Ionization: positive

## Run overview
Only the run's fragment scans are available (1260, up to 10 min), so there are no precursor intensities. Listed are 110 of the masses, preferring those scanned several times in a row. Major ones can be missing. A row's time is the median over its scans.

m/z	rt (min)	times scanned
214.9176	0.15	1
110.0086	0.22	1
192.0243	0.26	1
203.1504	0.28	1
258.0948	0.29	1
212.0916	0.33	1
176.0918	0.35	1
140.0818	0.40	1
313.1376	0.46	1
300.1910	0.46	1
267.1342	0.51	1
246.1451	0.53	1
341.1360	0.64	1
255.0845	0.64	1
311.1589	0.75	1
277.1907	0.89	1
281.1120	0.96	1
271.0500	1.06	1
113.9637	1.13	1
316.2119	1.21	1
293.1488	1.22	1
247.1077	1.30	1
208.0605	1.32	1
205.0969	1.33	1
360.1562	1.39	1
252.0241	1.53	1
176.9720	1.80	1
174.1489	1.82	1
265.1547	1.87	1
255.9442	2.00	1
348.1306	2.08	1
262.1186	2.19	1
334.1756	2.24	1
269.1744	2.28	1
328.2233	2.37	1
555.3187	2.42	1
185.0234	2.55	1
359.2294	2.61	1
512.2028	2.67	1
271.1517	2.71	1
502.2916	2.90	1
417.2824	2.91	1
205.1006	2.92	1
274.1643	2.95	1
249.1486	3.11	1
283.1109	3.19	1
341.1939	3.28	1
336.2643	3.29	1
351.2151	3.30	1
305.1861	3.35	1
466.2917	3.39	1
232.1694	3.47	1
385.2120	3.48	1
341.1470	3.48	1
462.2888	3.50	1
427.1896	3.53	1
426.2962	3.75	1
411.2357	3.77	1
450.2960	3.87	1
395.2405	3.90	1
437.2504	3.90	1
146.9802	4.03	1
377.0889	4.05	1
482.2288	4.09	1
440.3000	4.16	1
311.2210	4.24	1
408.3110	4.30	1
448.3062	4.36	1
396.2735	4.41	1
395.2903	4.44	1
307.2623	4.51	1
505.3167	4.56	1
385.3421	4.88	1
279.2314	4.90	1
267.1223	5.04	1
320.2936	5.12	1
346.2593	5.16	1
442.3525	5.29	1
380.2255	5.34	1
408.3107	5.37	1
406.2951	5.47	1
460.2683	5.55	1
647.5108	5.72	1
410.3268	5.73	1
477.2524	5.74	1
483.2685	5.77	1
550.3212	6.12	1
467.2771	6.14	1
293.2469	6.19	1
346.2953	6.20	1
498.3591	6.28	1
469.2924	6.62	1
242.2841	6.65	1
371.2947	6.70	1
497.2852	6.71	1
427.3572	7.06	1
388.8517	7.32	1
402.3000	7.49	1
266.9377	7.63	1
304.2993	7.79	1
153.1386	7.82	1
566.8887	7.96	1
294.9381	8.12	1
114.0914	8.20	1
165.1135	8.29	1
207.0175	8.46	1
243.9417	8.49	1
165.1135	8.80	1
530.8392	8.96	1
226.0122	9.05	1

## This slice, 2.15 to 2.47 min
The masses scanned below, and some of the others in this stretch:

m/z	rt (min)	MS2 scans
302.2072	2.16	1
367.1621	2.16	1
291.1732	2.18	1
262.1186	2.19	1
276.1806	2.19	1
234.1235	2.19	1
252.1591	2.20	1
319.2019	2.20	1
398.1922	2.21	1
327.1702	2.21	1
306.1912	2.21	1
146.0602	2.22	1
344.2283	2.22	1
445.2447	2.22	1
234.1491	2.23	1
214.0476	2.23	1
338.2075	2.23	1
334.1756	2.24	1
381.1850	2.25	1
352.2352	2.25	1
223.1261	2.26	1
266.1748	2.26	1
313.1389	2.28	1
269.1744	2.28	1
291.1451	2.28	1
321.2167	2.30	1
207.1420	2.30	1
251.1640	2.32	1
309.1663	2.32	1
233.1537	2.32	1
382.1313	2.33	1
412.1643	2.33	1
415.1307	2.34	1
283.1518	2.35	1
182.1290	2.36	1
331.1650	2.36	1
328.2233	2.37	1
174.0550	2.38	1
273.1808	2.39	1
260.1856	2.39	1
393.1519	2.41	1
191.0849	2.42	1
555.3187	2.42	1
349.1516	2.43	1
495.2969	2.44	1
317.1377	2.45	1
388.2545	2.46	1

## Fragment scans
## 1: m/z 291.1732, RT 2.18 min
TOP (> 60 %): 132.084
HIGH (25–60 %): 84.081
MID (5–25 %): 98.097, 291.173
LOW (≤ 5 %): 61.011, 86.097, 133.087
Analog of Met-Leu (CSCCC(N)C(=O)NC(CC(C)C)C(=O)O); mass difference +28.0313, +C2H4. That gives C13H26N2O3S ([M+H]+).
Annotated peaks: m/z 291.173 C13H27N2O3S+ (precursor); m/z 132.084 C6H14NS+ (C7H13NO3 lost); m/z 98.097 C6H12N+ (C7H15NO3S lost); m/z 86.097 C5H12N+; m/z 84.081 C5H10N+; m/z 61.011 C2H5S+

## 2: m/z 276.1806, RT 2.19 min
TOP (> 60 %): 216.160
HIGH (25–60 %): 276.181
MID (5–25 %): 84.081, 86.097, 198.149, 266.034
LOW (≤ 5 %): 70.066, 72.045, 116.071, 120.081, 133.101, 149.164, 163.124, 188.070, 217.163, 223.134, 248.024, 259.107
Ion C13H26NO5+, likely [M+H]+ of C13H25NO5; structure open.
Annotated peaks: m/z 276.181 C13H26NO5+ (precursor); m/z 216.160 C11H22NO3+ (C2H4O2 lost); m/z 198.149 C11H20NO2+ (C2H6O3 lost); m/z 86.097 C5H12N+ (C8H14O5 lost); m/z 84.081 C5H10N+ (C8H16O5 lost); m/z 70.066 C4H8N+

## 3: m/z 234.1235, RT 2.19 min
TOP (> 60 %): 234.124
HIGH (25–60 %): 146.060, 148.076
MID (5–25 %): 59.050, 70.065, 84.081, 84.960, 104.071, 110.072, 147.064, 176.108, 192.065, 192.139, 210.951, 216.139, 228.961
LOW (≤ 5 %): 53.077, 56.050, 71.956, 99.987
By mass alone: 104.071 C4H10NO2+, 84.081 C5H10N+, 70.065 C4H8N+, 59.050 C3H7O+, 56.050 C3H6N+.

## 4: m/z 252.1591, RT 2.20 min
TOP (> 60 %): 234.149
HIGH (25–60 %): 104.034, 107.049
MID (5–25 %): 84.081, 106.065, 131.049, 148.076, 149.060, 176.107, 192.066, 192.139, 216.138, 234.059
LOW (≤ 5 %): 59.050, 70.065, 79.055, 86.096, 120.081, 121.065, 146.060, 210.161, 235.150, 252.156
The ion is C14H22NO3+.
Annotated peaks: m/z 234.149 C14H20NO2+ (H2O lost); m/z 216.138 C14H18NO+ (2 H2O lost); m/z 192.139 C12H18NO+ (C2H4O2 lost); m/z 176.107 C11H14NO+ (C3H8O2 lost); m/z 149.060 C9H9O2+ (C5H13NO lost); m/z 148.076 C9H10NO+ (C5H12O2 lost); m/z 131.049 C9H7O+; m/z 107.049 C7H7O+ (C7H15NO2 lost); m/z 106.065 C7H8N+ (C7H14O3 lost); m/z 104.034 C3H6NO3+ (C11H16 lost); m/z 84.081 C5H10N+ (C9H12O3 lost)

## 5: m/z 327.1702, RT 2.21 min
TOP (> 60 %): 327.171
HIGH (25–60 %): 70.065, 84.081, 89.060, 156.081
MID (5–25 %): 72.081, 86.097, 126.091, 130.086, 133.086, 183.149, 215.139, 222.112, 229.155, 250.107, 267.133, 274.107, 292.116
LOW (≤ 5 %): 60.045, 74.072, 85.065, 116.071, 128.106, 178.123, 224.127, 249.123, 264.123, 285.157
Neutral losses: C6H6 to 249.123. By mass alone: 156.081 C11H10N+, 133.086 C6H13O3+, 130.086 C6H12NO2+, 116.071 C5H10NO2+, 89.060 C4H9O2+, 86.097 C5H12N+, 85.065 C5H9O+, 84.081 C5H10N+, 74.072 C2H8N3+, 72.081 C4H10N+, 70.065 C4H8N+, 60.045 C2H6NO+.

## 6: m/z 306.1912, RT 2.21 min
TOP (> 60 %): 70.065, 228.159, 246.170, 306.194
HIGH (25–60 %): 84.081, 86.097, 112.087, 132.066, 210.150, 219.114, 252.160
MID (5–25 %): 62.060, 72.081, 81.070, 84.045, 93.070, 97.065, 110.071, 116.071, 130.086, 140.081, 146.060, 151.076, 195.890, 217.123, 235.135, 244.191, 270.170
Candidate ion formulas, none certain: C14H28NO6+, score 0.55. Under C14H28NO6+: assigned ions: 270.170 C14H24NO4+, 252.160 C14H22NO3+, 246.170 C12H24NO4+, 244.191 C13H26NO3+, 228.159 C12H22NO3+, 217.123 C14H17O2+, 210.150 C12H20NO2+, 151.076 C9H11O2+, 97.065 C6H9O+, 93.070 C7H9+, 81.070 C6H9+. Neutral losses: 2 H2O to 270.170, 3 H2O to 252.160, C2H4O2 to 246.170.

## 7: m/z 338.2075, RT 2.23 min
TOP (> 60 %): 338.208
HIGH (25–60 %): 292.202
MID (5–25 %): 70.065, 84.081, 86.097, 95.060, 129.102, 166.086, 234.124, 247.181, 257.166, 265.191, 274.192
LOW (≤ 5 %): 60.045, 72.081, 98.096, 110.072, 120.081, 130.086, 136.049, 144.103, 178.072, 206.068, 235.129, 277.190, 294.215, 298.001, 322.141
Tentative composition C17H28N3O4+.
Annotated peaks: m/z 338.208 C17H28N3O4+ (precursor); m/z 292.202 C16H26N3O2+ (CH2O2 lost); m/z 277.190 C16H25N2O2+ (CH3NO2 lost); m/z 274.192 C16H24N3O+ (CH2O2 + H2O lost); m/z 265.191 C15H25N2O2+ (C2H3NO2 lost); m/z 257.166 C16H21N2O+; m/z 247.181 C15H23N2O+ (C2H5NO3 lost); m/z 234.124 C12H16N3O2+ (C5H12O2 lost); m/z 166.086 C9H12NO2+ (C8H16N2O2 lost); m/z 144.103 C7H14NO2+ (C10H14N2O2 lost); m/z 130.086 C6H12NO2+; m/z 129.102 C6H13N2O+; m/z 120.081 C8H10N+; m/z 110.072 C5H8N3+; m/z 95.060 C5H7N2+; m/z 86.097 C5H12N+; m/z 84.081 C5H10N+; m/z 72.081 C4H10N+; m/z 70.065 C4H8N+; m/z 60.045 C2H6NO+

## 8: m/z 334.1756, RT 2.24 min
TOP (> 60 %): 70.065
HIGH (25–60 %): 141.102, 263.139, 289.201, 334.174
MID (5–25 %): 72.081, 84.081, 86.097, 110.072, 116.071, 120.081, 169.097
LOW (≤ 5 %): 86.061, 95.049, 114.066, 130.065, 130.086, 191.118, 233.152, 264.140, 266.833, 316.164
The ion is C17H24N3O4+. Likely class: Polypeptides.
Annotated peaks: m/z 334.174 C17H24N3O4+ (precursor); m/z 316.164 C17H22N3O3+ (H2O lost); m/z 263.139 C14H19N2O3+ (C3H5NO lost); m/z 191.118 C11H15N2O+ (C6H9NO3 lost); m/z 169.097 C8H13N2O2+ (C9H11NO2 lost); m/z 141.102 C7H13N2O+ (C10H11NO3 lost); m/z 130.086 C6H12NO2+; m/z 120.081 C8H10N+; m/z 116.071 C5H10NO2+; m/z 114.066 C4H8N3O+; m/z 110.072 C5H8N3+; m/z 86.097 C5H12N+; m/z 84.081 C5H10N+; m/z 72.081 C4H10N+; m/z 70.065 C4H8N+

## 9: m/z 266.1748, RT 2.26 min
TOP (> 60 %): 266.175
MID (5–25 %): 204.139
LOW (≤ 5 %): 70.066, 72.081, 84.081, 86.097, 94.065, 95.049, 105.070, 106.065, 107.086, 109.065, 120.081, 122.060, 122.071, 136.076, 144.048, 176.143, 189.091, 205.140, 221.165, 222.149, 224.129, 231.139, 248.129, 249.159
The ion is C15H24NO3+.
Annotated peaks: m/z 266.175 C15H24NO3+ (precursor); m/z 231.139 C15H19O2+ (H2O + NH3 lost); m/z 224.129 C12H18NO3+ (C3H6 lost); m/z 222.149 C13H20NO2+ (C2H4O lost); m/z 204.139 C13H18NO+ (C2H6O2 lost); m/z 189.091 C12H13O2+; m/z 176.143 C12H18N+ (C3H6O3 lost); m/z 136.076 C8H10NO+ (C7H14O2 lost); m/z 122.060 C7H8NO+ (C8H16O2 lost); m/z 120.081 C8H10N+ (C7H14O3 lost); m/z 109.065 C7H9O+ (C8H15NO2 lost); m/z 107.086 C8H11+ (C7H13NO3 lost); m/z 106.065 C7H8N+ (C8H16O3 lost); m/z 105.070 C8H9+ (C7H15NO3 lost); m/z 95.049 C6H7O+ (C9H17NO2 lost); m/z 94.065 C6H8N+ (C9H16O3 lost); m/z 86.097 C5H12N+ (C10H12O3 lost); m/z 84.081 C5H10N+ (C10H14O3 lost); m/z 72.081 C4H10N+ (C11H14O3 lost); m/z 70.066 C4H8N+ (C11H16O3 lost)

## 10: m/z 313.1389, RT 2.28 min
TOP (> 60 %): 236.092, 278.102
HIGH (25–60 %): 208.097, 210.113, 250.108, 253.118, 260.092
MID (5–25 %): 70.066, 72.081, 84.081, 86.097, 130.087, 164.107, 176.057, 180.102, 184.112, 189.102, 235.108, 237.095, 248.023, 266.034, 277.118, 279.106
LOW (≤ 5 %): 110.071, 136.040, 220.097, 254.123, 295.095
The ion is C14H21N2O6+.
Annotated peaks: m/z 278.102 C14H16NO5+ (H2O + NH3 lost); m/z 277.118 C14H17N2O4+ (2 H2O lost); m/z 260.092 C14H14NO4+ (2 H2O + NH3 lost); m/z 253.118 C12H17N2O4+ (C2H4O2 lost); m/z 250.108 C13H16NO4+ (CH5NO2 lost); m/z 236.092 C12H14NO4+ (C2H7NO2 lost); m/z 235.108 C12H15N2O3+ (C2H6O3 lost); m/z 210.113 C11H16NO3+ (C3H5NO3 lost); m/z 208.097 C11H14NO3+ (C3H7NO3 lost); m/z 189.102 C11H13N2O+ (C3H8O5 lost); m/z 184.112 C13H14N+; m/z 180.102 C10H14NO2+ (C4H7NO4 lost); m/z 164.107 C10H14NO+ (C4H7NO5 lost); m/z 130.087 C6H12NO2+ (C8H9NO4 lost); m/z 86.097 C5H12N+; m/z 84.081 C5H10N+; m/z 72.081 C4H10N+; m/z 70.066 C4H8N+

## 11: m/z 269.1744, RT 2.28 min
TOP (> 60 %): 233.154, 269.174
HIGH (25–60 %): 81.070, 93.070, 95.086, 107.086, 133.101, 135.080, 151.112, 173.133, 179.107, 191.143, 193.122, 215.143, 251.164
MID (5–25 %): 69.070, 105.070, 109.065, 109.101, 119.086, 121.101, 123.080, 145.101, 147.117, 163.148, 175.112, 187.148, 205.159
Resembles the [M+H]+ spectrum of Verrucarol (CC1=CC2OC3CC(O)C(C)(C2(CO)CC1)C31CO1, m/z 267.1591); the precursor differs by +H2. That gives C15H24O4 ([M+H]+). The formula is firmer than the structure.
Annotated peaks: m/z 269.174 C15H25O4+ (precursor); m/z 251.164 C15H23O3+ (H2O lost); m/z 233.154 C15H21O2+ (2 H2O lost); m/z 215.143 C15H19O+ (3 H2O lost); m/z 205.159 C14H21O+ (CH2O2 + H2O lost); m/z 191.143 C13H19O+ (C2H6O3 lost); m/z 187.148 C14H19+; m/z 175.112 C12H15O+; m/z 173.133 C13H17+; m/z 163.148 C12H19+ (C3H6O4 lost); m/z 147.117 C11H15+ (C4H10O4 lost); m/z 145.101 C11H13+; m/z 135.080 C9H11O+ (C6H14O3 lost); m/z 133.101 C10H13+ (C5H12O4 lost); m/z 123.080 C8H11O+ (C7H14O3 lost); m/z 121.101 C9H13+ (C6H12O4 lost); m/z 119.086 C9H11+ (C6H14O4 lost); m/z 109.101 C8H13+ (C7H12O4 lost); m/z 109.065 C7H9O+ (C8H16O3 lost); m/z 107.086 C8H11+ (C7H14O4 lost); m/z 105.070 C8H9+ (C7H16O4 lost); m/z 95.086 C7H11+ (C8H14O4 lost); m/z 93.070 C7H9+ (C8H16O4 lost); m/z 81.070 C6H9+ (C9H16O4 lost); m/z 69.070 C5H9+

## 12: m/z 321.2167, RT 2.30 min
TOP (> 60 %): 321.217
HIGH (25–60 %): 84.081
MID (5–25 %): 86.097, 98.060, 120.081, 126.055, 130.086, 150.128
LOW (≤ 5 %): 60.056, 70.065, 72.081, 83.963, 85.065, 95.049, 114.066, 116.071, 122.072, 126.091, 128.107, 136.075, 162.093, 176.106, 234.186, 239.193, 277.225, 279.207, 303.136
Tentative composition C18H29N2O3+.
Annotated peaks: m/z 321.217 C18H29N2O3+ (precursor); m/z 279.207 C16H27N2O2+ (C2H2O lost); m/z 234.186 C15H24NO+ (C3H5NO2 lost); m/z 150.128 C10H16N+ (C8H13NO3 lost); m/z 136.075 C8H10NO+ (C10H19NO2 lost); m/z 130.086 C6H12NO2+ (C12H17NO lost); m/z 128.107 C7H14NO+ (C11H15NO2 lost); m/z 126.091 C7H12NO+ (C11H17NO2 lost); m/z 126.055 C6H8NO2+ (C12H21NO lost); m/z 120.081 C8H10N+; m/z 116.071 C5H10NO2+; m/z 98.060 C5H8NO+; m/z 95.049 C6H7O+; m/z 86.097 C5H12N+; m/z 85.065 C5H9O+; m/z 84.081 C5H10N+; m/z 72.081 C4H10N+; m/z 70.065 C4H8N+

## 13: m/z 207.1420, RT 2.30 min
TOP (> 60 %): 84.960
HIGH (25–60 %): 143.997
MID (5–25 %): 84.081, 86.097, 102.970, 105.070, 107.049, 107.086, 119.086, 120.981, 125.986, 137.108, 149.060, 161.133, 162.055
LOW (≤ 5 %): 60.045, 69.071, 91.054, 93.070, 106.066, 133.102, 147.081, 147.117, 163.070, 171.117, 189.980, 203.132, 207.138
Not annotated.

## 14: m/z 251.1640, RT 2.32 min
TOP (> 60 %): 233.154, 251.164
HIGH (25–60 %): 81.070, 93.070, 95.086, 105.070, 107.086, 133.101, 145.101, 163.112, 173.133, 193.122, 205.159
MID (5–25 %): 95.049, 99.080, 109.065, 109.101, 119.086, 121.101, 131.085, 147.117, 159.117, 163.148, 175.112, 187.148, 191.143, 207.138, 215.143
Elutes with scan 11, and together they fit one molecule, C15H24O4, as [M+H]+ there and [M+H-H2O]+ here. So this ion is probably C15H23O3+.
Annotated peaks: m/z 251.164 C15H23O3+ (precursor); m/z 233.154 C15H21O2+ (H2O lost); m/z 215.143 C15H19O+ (2 H2O lost); m/z 207.138 C13H19O2+ (C2H4O lost); m/z 205.159 C14H21O+ (CH2O2 lost); m/z 193.122 C12H17O2+ (C3H6O lost); m/z 191.143 C13H19O+ (C2H4O2 lost); m/z 187.148 C14H19+ (CH2O2 + H2O lost); m/z 175.112 C12H15O+ (C3H8O2 lost); m/z 173.133 C13H17+ (C2H6O3 lost); m/z 163.148 C12H19+ (C3H4O3 lost); m/z 163.112 C11H15O+ (C4H8O2 lost); m/z 159.117 C12H15+ (C3H8O3 lost); m/z 147.117 C11H15+ (C4H8O3 lost); m/z 145.101 C11H13+ (C4H10O3 lost); m/z 133.101 C10H13+ (C5H10O3 lost); m/z 131.085 C10H11+ (C5H12O3 lost); m/z 121.101 C9H13+ (C6H10O3 lost); m/z 119.086 C9H11+ (C6H12O3 lost); m/z 109.101 C8H13+ (C7H10O3 lost); m/z 109.065 C7H9O+ (C8H14O2 lost); m/z 107.086 C8H11+ (C7H12O3 lost); m/z 105.070 C8H9+ (C7H14O3 lost); m/z 99.080 C6H11O+ (C9H12O2 lost); m/z 95.086 C7H11+ (C8H12O3 lost); m/z 95.049 C6H7O+ (C9H16O2 lost); m/z 93.070 C7H9+ (C8H14O3 lost); m/z 81.070 C6H9+ (C9H14O3 lost)

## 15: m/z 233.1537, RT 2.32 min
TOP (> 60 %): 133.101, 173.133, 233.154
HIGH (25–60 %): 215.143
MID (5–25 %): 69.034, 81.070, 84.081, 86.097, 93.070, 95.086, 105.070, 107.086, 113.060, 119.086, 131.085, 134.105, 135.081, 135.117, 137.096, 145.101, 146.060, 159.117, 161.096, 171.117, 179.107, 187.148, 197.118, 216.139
Comes out with scan 11, and together they fit one molecule, C15H24O4, as [M+H]+ there and [M+H-2H2O]+ here. That would make the ion C15H21O2+.
Annotated peaks: m/z 233.154 C15H21O2+ (precursor); m/z 215.143 C15H19O+ (H2O lost); m/z 187.148 C14H19+ (CH2O2 lost); m/z 179.107 C11H15O2+ (C4H6 lost); m/z 173.133 C13H17+ (C2H4O2 lost); m/z 171.117 C13H15+ (C2H6O2 lost); m/z 161.096 C11H13O+ (C4H8O lost); m/z 159.117 C12H15+ (C3H6O2 lost); m/z 145.101 C11H13+ (C4H8O2 lost); m/z 137.096 C9H13O+ (C6H8O lost); m/z 135.117 C10H15+ (C5H6O2 lost); m/z 135.081 C9H11O+ (C6H10O lost); m/z 133.101 C10H13+ (C5H8O2 lost); m/z 131.085 C10H11+ (C5H10O2 lost); m/z 119.086 C9H11+ (C6H10O2 lost); m/z 113.060 C6H9O2+ (C9H12 lost); m/z 107.086 C8H11+ (C7H10O2 lost); m/z 105.070 C8H9+ (C7H12O2 lost); m/z 95.086 C7H11+ (C8H10O2 lost); m/z 93.070 C7H9+ (C8H12O2 lost); m/z 81.070 C6H9+ (C9H12O2 lost); m/z 69.034 C4H5O+ (C11H16O lost)

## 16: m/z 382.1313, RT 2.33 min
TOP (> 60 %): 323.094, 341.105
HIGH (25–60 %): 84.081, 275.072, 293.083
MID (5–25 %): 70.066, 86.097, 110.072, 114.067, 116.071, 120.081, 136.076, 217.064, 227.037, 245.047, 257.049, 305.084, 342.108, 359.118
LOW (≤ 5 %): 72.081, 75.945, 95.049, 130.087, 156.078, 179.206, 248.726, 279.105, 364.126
Candidate ion formulas, none certain: C21H21ClN3O2+, score 0.71. The first would be C21H20ClN3O2 as [M+H]+. Under C21H21ClN3O2+: assigned ions: 341.105 C19H18ClN2O2+, 323.094 C19H16ClN2O+, 305.084 C19H14ClN2+, 293.083 C18H14ClN2+, 257.049 C14H10ClN2O+, 245.047 C13H10ClN2O+, 227.037 C13H8ClN2+, 217.064 C16H9O+, 136.076 C8H10NO+, 130.087 C6H12NO2+, 120.081 C8H10N+, 116.071 C5H10NO2+, 114.067 C4H8N3O+, 110.072 C5H8N3+, 95.049 C6H7O+, 86.097 C5H12N+, 84.081 C5H10N+, 72.081 C4H10N+, 70.066 C4H8N+.

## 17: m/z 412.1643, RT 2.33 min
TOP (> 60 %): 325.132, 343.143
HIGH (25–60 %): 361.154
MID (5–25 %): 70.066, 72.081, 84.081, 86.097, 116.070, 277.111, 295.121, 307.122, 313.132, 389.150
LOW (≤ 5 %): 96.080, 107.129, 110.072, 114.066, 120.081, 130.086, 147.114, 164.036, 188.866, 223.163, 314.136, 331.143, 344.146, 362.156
Candidate ion formulas, none certain: C16H30NO9S+, score 0.61. Under C16H30NO9S+: assigned ions: 343.143 C13H27O8S+, 325.132 C13H25O7S+, 313.132 C12H25O7S+, 307.122 C13H23O6S+, 295.121 C12H23O6S+, 277.111 C12H21O5S+.

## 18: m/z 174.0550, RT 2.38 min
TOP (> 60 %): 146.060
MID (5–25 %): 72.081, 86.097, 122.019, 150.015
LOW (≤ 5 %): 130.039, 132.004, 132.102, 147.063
Ion C10H8NO2+, likely [M+H]+ of C10H7NO2; structure open.
Annotated peaks: m/z 146.060 C9H8NO+ (CO lost)
Chance of each structure for C10H7NO2 [M+H]+: 2-quinolinecarboxylic acid, O=C(O)c1ccc2ccccc2n1 (24%); not listed (76%)

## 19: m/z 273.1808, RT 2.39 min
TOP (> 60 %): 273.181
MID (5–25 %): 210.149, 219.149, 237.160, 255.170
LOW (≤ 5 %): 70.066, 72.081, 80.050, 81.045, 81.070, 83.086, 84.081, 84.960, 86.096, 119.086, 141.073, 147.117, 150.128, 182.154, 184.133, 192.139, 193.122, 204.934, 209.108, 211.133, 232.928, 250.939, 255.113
Ion C13H25N2O4+, likely [M+H]+ of C13H24N2O4; structure open.
Annotated peaks: m/z 273.181 C13H25N2O4+ (precursor); m/z 255.170 C13H23N2O3+ (H2O lost); m/z 237.160 C13H21N2O2+ (2 H2O lost); m/z 219.149 C13H19N2O+ (3 H2O lost); m/z 211.133 C12H19O3+ (CH6N2O lost); m/z 210.149 C12H20NO2+ (CH5NO2 lost); m/z 193.122 C12H17O2+; m/z 192.139 C12H18NO+; m/z 184.133 C10H18NO2+ (C3H7NO2 lost); m/z 182.154 C11H20NO+ (C2H5NO3 lost); m/z 150.128 C10H16N+ (C3H9NO4 lost); m/z 147.117 C11H15+; m/z 119.086 C9H11+; m/z 86.096 C5H12N+ (C8H13NO4 lost); m/z 84.081 C5H10N+ (C8H15NO4 lost); m/z 83.086 C6H11+ (C7H14N2O4 lost); m/z 81.070 C6H9+ (C7H16N2O4 lost); m/z 81.045 C4H5N2+ (C9H20O4 lost); m/z 80.050 C5H6N+ (C8H19NO4 lost); m/z 72.081 C4H10N+; m/z 70.066 C4H8N+

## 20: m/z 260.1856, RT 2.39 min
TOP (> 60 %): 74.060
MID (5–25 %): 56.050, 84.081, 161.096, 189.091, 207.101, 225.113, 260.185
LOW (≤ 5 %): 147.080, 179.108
The ion is C13H26NO4+.
Annotated peaks: m/z 260.185 C13H26NO4+ (precursor); m/z 161.096 C11H13O+; m/z 147.080 C10H11O+; m/z 84.081 C5H10N+ (C8H16O4 lost); m/z 74.060 C3H8NO+ (C10H18O3 lost); m/z 56.050 C3H6N+

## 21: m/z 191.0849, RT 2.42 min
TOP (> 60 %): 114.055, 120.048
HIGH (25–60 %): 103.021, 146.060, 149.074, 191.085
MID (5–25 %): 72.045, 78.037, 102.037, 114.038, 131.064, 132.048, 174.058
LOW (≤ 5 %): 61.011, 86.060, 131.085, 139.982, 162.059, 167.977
Tentative composition C7H15N2O2S+.
Annotated peaks: m/z 191.085 C7H15N2O2S+ (precursor); m/z 174.058 C7H12NO2S+ (NH3 lost); m/z 149.074 C5H13N2OS+ (C2H2O lost); m/z 132.048 C5H10NOS+ (C2H5NO lost); m/z 131.064 C5H11N2S+ (C2H4O2 lost); m/z 120.048 C4H10NOS+ (C3H5NO lost); m/z 114.055 C5H8NO2+ (C2H7NS lost); m/z 114.038 C5H8NS+ (C2H7NO2 lost); m/z 103.021 C4H7OS+ (C3H8N2O lost); m/z 102.037 C4H8NS+ (C3H7NO2 lost); m/z 78.037 C2H8NS+ (C5H7NO2 lost); m/z 72.045 C3H6NO+ (C4H9NOS lost)

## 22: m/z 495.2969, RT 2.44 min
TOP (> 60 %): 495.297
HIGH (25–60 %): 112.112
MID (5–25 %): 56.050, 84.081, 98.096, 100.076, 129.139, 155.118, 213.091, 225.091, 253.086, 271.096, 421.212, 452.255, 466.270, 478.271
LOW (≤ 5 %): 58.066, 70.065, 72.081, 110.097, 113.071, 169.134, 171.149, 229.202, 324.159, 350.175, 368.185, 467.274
Ion C28H39N4O4+, likely [M+H]+ of C28H38N4O4; structure open.
Annotated peaks: m/z 495.297 C28H39N4O4+ (precursor); m/z 478.271 C28H36N3O4+ (NH3 lost); m/z 466.270 C27H36N3O4+ (CH3N lost); m/z 452.255 C26H34N3O4+ (C2H5N lost); m/z 421.212 C25H29N2O4+ (C3H10N2 lost); m/z 368.185 C22H26NO4+ (C6H13N3 lost); m/z 350.175 C22H24NO3+ (C6H15N3O lost); m/z 324.159 C20H22NO3+ (C8H17N3O lost); m/z 271.096 C16H15O4+; m/z 253.086 C16H13O3+; m/z 229.202 C11H25N4O+; m/z 225.091 C15H13O2+; m/z 213.091 C14H13O2+; m/z 171.149 C9H19N2O+; m/z 169.134 C9H17N2O+; m/z 155.118 C8H15N2O+; m/z 129.139 C7H17N2+; m/z 113.071 C5H9N2O+; m/z 112.112 C7H14N+; m/z 110.097 C7H12N+; m/z 100.076 C5H10NO+; m/z 98.096 C6H12N+; m/z 84.081 C5H10N+; m/z 72.081 C4H10N+; m/z 70.065 C4H8N+; m/z 58.066 C3H8N+; m/z 56.050 C3H6N+
Chance of each structure for C28H38N4O4 [M+H]+: O=C1CC2NCCCNCCCCN(CCCN1)C(=O)CCc1ccc(O)c(c1)Oc1ccc2cc1 (in silico) (18%); not listed (82%)

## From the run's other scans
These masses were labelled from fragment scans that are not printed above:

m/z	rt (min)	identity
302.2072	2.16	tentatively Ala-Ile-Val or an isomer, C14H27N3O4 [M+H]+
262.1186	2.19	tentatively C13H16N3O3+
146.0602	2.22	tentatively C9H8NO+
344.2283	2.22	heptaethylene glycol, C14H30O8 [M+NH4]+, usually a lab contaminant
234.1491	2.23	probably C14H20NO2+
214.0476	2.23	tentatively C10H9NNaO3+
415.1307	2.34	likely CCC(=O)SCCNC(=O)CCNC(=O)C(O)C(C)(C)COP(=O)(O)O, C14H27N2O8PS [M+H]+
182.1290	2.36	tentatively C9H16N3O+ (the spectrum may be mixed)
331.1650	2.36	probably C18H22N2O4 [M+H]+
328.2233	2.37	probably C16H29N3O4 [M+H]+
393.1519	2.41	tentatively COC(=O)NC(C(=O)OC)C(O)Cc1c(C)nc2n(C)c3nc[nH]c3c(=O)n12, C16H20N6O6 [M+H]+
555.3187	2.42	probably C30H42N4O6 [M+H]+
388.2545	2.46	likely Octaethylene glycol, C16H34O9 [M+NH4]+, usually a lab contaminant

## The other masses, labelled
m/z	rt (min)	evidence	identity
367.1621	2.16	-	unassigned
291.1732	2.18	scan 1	probably C13H26N2O3S [M+H]+
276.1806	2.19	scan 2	probably C13H25NO5 [M+H]+
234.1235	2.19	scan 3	unassigned
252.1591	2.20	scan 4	C14H22NO3+
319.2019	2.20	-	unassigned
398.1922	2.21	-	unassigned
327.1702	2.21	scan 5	unassigned
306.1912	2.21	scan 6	unassigned
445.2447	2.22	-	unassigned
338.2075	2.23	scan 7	tentatively C17H28N3O4+
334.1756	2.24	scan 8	C17H24N3O4+
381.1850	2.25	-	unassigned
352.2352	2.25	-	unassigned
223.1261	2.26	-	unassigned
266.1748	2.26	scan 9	C15H24NO3+
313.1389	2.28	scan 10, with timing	C14H21N2O6+, though it may just be [M+2Na-H]+ of the molecule that gives 269.1744 (C15H24O4)
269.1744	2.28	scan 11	probably C15H24O4 [M+H]+
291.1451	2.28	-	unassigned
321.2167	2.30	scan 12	tentatively C18H29N2O3+
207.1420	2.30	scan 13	unassigned
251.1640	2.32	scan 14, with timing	probably [M+H-H2O]+ of the molecule that gives 269.1744 (C15H24O4)
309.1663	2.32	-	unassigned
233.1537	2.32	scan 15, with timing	probably [M+H-2H2O]+ of the molecule that gives 269.1744 (C15H24O4)
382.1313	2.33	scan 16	unassigned
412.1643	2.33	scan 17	unassigned
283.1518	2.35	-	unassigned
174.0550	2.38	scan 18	probably C10H7NO2 [M+H]+
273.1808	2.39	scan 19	probably C13H24N2O4 [M+H]+
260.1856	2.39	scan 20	C13H26NO4+
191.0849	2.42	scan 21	tentatively C7H15N2O2S+
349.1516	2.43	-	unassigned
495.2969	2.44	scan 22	probably C28H38N4O4 [M+H]+
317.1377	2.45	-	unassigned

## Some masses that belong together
- At 2.28 min, 3 masses probably come from one molecule, C15H24O4: 269.1744 [M+H]+, 251.1640 [M+H-H2O]+ and 233.1537 [M+H-2H2O]+.